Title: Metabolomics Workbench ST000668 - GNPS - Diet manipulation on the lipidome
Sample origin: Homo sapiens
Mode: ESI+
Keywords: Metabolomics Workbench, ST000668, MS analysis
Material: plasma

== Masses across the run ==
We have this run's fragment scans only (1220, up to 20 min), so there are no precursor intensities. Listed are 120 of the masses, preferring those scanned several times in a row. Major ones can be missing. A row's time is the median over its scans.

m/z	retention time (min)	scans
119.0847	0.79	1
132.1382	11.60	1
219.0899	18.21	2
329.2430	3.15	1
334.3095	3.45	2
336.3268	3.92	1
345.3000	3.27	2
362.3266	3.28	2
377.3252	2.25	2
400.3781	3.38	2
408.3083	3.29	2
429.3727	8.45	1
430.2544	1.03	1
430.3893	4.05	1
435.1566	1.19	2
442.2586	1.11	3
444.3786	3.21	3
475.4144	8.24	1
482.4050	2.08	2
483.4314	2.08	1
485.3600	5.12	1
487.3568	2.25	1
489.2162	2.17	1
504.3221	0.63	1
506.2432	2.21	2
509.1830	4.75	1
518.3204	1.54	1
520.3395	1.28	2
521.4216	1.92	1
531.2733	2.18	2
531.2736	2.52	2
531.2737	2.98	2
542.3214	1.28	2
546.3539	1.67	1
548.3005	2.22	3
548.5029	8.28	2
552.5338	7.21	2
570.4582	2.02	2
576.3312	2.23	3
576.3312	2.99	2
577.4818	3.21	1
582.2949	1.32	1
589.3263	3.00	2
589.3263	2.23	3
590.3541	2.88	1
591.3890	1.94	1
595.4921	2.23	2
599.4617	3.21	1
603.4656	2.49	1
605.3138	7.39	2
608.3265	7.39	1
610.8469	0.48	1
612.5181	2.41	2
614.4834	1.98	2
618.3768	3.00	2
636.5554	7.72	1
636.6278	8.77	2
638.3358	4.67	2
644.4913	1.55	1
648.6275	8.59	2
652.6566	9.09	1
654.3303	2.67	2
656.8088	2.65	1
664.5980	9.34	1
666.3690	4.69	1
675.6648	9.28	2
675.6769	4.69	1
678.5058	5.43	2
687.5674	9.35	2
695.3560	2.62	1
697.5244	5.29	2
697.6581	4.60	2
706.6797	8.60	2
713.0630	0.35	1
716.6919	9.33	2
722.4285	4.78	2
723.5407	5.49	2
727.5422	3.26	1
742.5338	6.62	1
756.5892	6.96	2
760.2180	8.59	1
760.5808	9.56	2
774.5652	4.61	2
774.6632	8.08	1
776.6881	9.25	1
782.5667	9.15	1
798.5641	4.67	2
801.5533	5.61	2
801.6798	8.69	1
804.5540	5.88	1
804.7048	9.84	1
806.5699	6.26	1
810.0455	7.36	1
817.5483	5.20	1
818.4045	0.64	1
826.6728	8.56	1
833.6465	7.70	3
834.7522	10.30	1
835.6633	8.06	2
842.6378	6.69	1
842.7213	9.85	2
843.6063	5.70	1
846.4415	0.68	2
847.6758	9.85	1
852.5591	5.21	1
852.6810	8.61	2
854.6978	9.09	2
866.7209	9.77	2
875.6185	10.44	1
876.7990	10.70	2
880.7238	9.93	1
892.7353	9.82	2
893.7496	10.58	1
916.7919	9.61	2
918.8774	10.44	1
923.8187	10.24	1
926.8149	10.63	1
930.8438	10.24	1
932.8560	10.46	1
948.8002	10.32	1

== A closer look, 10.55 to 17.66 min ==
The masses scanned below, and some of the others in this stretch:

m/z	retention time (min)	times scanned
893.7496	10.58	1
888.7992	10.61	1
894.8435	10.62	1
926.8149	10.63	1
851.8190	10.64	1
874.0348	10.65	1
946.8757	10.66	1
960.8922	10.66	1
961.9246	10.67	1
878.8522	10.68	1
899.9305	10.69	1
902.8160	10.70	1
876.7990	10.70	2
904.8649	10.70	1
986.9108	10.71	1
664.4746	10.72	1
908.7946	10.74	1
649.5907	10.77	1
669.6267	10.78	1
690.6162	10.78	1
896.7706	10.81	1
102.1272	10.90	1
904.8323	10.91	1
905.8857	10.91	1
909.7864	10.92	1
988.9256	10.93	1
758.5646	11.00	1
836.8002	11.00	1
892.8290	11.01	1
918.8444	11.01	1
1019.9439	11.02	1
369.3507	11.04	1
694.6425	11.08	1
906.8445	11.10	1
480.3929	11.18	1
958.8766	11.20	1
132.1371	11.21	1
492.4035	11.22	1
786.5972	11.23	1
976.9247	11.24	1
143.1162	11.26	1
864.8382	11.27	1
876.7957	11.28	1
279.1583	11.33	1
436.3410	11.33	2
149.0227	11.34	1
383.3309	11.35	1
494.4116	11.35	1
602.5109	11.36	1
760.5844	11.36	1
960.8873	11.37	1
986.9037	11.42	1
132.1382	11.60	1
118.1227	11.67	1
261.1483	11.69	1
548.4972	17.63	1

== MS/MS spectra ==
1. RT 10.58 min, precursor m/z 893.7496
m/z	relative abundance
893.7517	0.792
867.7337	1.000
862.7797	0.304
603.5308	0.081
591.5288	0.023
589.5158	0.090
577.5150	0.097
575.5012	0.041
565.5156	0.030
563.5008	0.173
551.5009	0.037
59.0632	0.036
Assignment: Ion formula probably C56H102NaO6+.
Fragment ions: m/z 867.7337 C54H100NaO6+ (C2H2 lost) | m/z 893.7517 precursor

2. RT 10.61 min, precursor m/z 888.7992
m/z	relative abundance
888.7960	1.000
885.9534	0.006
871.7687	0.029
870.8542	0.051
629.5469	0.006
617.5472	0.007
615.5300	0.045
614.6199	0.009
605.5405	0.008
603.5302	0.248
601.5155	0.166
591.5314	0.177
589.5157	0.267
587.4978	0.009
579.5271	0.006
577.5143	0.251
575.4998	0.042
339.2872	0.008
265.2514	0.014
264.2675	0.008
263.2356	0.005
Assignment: triacylglycerol; TG 53:3; C56H102O6; [M+NH4]+. Only the total of carbons and double bonds is known.
Fragment ions: m/z 265.2514 C18H33O+ | m/z 575.4998 C37H67O4+ | m/z 577.5143 C37H69O4+ | m/z 589.5157 C38H69O4+ | m/z 591.5314 C38H71O4+ | m/z 601.5155 C39H69O4+ | m/z 603.5302 C39H71O4+ | m/z 615.5300 C40H71O4+ | m/z 871.7687 C56H103O6+ (NH3 lost) | m/z 888.7960 precursor

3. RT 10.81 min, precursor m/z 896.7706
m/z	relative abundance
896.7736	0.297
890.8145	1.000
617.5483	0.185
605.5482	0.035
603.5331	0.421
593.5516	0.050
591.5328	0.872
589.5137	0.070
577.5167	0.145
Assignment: Ion formula probably C57H102NO6+.
Fragment ions: m/z 577.5167 C37H69O4+ | m/z 591.5328 C38H71O4+ | m/z 593.5516 C38H73O4+ | m/z 603.5331 C39H71O4+ | m/z 617.5483 C40H73O4+ | m/z 896.7736 precursor

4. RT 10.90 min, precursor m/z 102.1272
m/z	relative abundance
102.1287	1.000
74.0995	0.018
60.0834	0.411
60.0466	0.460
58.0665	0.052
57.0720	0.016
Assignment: Ion formula probably C6H16N+. Possibly formed in the source.

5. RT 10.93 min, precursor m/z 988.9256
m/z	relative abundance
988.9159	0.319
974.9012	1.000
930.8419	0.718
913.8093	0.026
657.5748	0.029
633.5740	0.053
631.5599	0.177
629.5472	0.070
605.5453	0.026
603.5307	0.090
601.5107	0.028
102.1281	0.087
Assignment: Ion formula probably C63H122NO6+. A better scan would help confirm this.

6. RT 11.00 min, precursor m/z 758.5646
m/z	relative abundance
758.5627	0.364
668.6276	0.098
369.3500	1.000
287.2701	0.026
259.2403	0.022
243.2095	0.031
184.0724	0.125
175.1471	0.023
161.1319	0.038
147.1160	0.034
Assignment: Probably PC 34:2, C42H80NO8P, as [M+H]+.
Fragment ions: m/z 184.0724 C5H15NO4P+ | m/z 369.3500 C27H45+ | m/z 758.5627 precursor

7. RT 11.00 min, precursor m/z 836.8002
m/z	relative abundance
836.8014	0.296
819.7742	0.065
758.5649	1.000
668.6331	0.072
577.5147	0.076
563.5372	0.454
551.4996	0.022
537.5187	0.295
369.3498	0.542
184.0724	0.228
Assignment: Ion formula probably C53H106NO5+. A better scan would help confirm this.

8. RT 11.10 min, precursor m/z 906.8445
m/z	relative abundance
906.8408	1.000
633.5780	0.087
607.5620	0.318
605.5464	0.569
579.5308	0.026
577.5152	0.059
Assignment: Level 3: TG 54:1 | C57H108O6 | [M+NH4]+.
Fragment ions: m/z 577.5152 C37H69O4+ | m/z 579.5308 C37H71O4+ | m/z 605.5464 C39H73O4+ | m/z 607.5620 C39H75O4+ | m/z 633.5780 C41H77O4+ | m/z 906.8408 precursor

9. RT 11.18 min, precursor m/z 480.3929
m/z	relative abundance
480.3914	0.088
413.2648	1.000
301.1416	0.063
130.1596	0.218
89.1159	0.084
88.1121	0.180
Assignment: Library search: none. No formula scored well. Fragments with one fitting formula: 130.1596 C8H20N+, 88.1121 C5H14N+.

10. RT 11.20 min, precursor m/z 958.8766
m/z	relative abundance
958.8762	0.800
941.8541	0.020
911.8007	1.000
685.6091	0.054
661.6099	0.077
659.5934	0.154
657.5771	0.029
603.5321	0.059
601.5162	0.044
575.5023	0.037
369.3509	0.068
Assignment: The ion is C61H116NO6+. Much of the strong signal is not assigned to this ion.

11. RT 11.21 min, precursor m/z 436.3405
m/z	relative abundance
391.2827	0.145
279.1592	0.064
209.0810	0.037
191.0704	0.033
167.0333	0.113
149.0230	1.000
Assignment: Ion C26H46NO4+, likely [M+NH4]+ of C26H42O4; structure open. Likely class: Benzene and substituted derivatives. A better scan would help confirm this.
Fragment ions: m/z 149.0230 C8H5O3+ | m/z 167.0333 C8H7O4+ | m/z 279.1592 C16H23O4+ (C10H23N lost) | m/z 391.2827 C24H39O4+ (C2H7N lost)

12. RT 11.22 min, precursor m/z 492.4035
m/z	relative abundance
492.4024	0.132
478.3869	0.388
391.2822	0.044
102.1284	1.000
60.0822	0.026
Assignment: Ion formula probably C30H54NO4+.
Fragment ions: m/z 102.1284 C6H16N+ | m/z 391.2822 C24H39O4+ (C6H15N lost) | m/z 478.3869 C29H52NO4+ (CH2 lost) | m/z 492.4024 precursor

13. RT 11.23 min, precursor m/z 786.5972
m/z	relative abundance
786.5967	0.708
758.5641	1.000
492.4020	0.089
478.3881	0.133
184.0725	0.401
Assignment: Ion formula probably C44H85NO8P+. Likely class: Glycerophospholipids.
Fragment ions: m/z 184.0725 C5H15NO4P+ | m/z 478.3881 C29H52NO4+ | m/z 492.4020 C30H54NO4+ | m/z 758.5641 C42H81NO8P+ (C2H4 lost) | m/z 786.5967 precursor

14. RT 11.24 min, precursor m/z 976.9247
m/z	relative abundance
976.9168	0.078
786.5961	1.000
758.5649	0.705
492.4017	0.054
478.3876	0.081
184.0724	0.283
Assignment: Ion formula probably C62H122NO6+. Much of the strong signal is not assigned to this ion.

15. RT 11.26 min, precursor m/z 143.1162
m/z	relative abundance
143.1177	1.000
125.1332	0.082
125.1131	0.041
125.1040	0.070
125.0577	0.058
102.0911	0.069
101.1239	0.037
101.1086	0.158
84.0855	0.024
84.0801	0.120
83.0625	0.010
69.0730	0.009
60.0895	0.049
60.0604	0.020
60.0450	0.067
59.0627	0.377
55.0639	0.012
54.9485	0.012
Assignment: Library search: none. No formula scored well. Fragments with one fitting formula: 84.0801 C5H10N+.

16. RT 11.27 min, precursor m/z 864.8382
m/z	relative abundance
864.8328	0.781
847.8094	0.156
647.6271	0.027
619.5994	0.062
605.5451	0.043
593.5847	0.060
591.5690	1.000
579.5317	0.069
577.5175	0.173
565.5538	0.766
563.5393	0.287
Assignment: Ion formula probably C55H110NO5+.
Fragment ions: m/z 563.5393 C37H71O3+ | m/z 565.5538 C37H73O3+ | m/z 579.5317 C37H71O4+ | m/z 591.5690 C39H75O3+ | m/z 593.5847 C39H77O3+ | m/z 619.5994 C41H79O3+ | m/z 847.8094 C55H107O5+ (NH3 lost) | m/z 864.8328 precursor

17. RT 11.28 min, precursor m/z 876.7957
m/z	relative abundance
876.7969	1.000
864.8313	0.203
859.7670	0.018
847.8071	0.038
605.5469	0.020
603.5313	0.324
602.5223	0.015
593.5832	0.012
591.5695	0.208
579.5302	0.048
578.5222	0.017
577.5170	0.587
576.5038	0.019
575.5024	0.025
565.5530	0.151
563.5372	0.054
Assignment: Level 3: TG 52:2 | C55H102O6 | [M+NH4]+.
Fragment ions: m/z 563.5372 C37H71O3+ | m/z 565.5530 C37H73O3+ | m/z 575.5024 C37H67O4+ | m/z 577.5170 C37H69O4+ | m/z 579.5302 C37H71O4+ | m/z 591.5695 C39H75O3+ | m/z 603.5313 C39H71O4+ | m/z 876.7969 precursor

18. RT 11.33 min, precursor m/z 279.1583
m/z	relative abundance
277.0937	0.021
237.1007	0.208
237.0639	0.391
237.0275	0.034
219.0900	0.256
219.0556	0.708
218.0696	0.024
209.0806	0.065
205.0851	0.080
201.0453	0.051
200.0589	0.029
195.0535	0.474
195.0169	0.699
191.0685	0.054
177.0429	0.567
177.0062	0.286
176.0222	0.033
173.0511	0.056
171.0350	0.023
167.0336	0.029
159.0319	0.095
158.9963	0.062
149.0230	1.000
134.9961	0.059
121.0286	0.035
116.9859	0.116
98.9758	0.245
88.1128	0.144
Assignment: Ion C16H23O4+, likely [M+H]+ of C16H22O4; structure open. Much of the strong signal is not assigned to this ion.

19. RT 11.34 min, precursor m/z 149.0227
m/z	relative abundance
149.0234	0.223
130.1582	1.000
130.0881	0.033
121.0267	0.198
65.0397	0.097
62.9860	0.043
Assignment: Ion formula probably C8H5O3+. Possibly formed in the source. Much of the strong signal is not assigned to this ion.

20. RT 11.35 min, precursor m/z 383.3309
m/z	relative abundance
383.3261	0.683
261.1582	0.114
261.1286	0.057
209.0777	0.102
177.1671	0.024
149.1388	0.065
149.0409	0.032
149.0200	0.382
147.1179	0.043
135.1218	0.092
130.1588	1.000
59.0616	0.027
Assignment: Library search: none. No formula scored well. Fragments with one fitting formula: 149.1388 C5H17N4O+, 130.1588 C8H20N+.

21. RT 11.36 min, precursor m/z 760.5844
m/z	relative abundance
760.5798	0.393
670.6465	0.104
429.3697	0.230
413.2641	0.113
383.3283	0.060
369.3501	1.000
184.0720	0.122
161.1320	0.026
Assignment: A weak lead: PC 34:1, C42H82NO8P, [M+H]+. A better scan would help confirm this.
Fragment ions: m/z 184.0720 C5H15NO4P+ | m/z 369.3501 C27H45+ | m/z 383.3283 C27H43O+ | m/z 413.2641 C19H42O7P+ | m/z 760.5798 precursor

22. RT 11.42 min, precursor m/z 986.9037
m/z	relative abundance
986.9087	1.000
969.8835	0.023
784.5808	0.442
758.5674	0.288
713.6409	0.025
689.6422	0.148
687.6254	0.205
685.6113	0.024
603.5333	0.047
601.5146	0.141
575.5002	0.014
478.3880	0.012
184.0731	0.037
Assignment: [M+NH4]+ of TG 60:3, C63H116O6 (rule-based lipid annotation). Sum composition; the individual chains are not resolved.
Fragment ions: m/z 601.5146 C39H69O4+ | m/z 603.5333 C39H71O4+ | m/z 685.6113 C45H81O4+ | m/z 687.6254 C45H83O4+ | m/z 689.6422 C45H85O4+ | m/z 713.6409 C47H85O4+ | m/z 969.8835 C63H117O6+ (NH3 lost) | m/z 986.9087 precursor

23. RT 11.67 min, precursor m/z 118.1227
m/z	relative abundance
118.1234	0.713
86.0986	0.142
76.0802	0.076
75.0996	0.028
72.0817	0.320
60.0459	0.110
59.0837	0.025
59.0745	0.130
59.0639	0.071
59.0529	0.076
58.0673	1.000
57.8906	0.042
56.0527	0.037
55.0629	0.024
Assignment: Ion formula probably C6H16NO+. This spectrum alone may not be enough to confirm it.

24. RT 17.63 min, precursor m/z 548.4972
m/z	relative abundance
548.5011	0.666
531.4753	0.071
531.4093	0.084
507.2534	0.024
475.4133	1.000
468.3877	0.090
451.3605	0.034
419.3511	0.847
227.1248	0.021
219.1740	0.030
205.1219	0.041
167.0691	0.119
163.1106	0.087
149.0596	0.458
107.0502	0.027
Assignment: Likely Irganox 1076, CCCCCCCCCCCCCCCCCCOC(=O)CCc1cc(C(C)(C)C)c(O)c(C(C)(C)C)c1 or a close isomer (C35H62O3, [M+NH4]+). Likely class: Fatty Acyls.
Fragment ions: m/z 149.0596 C9H9O2+ | m/z 163.1106 C11H15O+ | m/z 167.0691 C9H11O3+ | m/z 205.1219 C13H17O2+ | m/z 419.3511 C27H47O3+ (C8H19N lost) | m/z 475.4133 C31H55O3+ (C4H11N lost) | m/z 531.4753 C35H63O3+ (NH3 lost) | m/z 548.5011 precursor

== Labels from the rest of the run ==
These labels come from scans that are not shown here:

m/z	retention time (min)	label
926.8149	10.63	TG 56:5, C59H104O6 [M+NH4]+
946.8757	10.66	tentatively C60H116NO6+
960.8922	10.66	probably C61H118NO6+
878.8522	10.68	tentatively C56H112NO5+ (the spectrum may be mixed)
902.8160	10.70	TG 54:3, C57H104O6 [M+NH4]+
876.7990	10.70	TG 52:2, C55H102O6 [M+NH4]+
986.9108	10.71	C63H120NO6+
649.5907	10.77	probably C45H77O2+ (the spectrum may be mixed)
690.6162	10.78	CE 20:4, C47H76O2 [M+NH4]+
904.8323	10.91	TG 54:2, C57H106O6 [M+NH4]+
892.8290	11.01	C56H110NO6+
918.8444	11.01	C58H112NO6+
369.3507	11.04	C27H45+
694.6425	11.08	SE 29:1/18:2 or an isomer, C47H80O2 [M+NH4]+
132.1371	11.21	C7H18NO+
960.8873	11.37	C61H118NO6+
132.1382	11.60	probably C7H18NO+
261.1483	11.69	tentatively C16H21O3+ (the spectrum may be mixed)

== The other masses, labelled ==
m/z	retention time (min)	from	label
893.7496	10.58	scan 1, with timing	probably [M+Na]+ of the molecule that gives 888.7992 (TG 53:3)
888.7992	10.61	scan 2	TG 53:3, C56H102O6 [M+NH4]+
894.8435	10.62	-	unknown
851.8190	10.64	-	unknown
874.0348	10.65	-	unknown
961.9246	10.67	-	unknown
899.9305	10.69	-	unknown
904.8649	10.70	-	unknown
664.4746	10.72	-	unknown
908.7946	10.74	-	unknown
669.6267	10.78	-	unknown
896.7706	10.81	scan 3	tentatively C57H102NO6+
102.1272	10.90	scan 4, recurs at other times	tentatively C6H16N+ (perhaps background, or a peak's tail)
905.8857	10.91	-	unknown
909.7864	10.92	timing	probably [M+Na]+ of the molecule that gives 904.8323 (TG 54:2)
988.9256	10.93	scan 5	tentatively C63H122NO6+
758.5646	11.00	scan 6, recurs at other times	likely PC 34:2, C42H80NO8P [M+H]+ (perhaps background, or a peak's tail)
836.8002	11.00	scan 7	tentatively C53H106NO5+
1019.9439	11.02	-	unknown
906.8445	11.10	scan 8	TG 54:1, C57H108O6 [M+NH4]+
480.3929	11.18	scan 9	unknown
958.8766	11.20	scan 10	probably C61H116NO6+ (the spectrum may be mixed)
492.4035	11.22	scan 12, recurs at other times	tentatively C30H54NO4+ (perhaps background, or a peak's tail)
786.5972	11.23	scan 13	tentatively C44H85NO8P+
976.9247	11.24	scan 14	tentatively C62H122NO6+ (the spectrum may be mixed)
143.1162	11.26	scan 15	unknown
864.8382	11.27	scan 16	tentatively C55H110NO5+
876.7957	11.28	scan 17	TG 52:2, C55H102O6 [M+NH4]+
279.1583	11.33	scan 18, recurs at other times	probably C16H22O4 [M+H]+ (the spectrum may be mixed) (perhaps background, or a peak's tail)
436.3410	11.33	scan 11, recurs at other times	probably C26H42O4 [M+NH4]+ (perhaps background, or a peak's tail)
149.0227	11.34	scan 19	tentatively C8H5O3+ (the spectrum may be mixed)
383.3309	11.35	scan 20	unknown
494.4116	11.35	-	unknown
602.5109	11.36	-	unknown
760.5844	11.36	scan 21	tentatively PC 34:1, C42H82NO8P [M+H]+
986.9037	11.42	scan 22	TG 60:3, C63H116O6 [M+NH4]+
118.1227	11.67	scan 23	tentatively C6H16NO+
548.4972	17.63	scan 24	likely Irganox 1076 or an isomer, C35H62O3 [M+NH4]+, usually a lab contaminant

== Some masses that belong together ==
- At 10.61 min, 2 masses probably come from one molecule, TG 53:3 (C56H102O6): 888.7992 [M+NH4]+ and 893.7496 [M+Na]+.
- At 10.91 min, 2 masses probably come from one molecule, TG 54:2 (C57H106O6): 904.8323 [M+NH4]+ and 909.7864 [M+Na]+.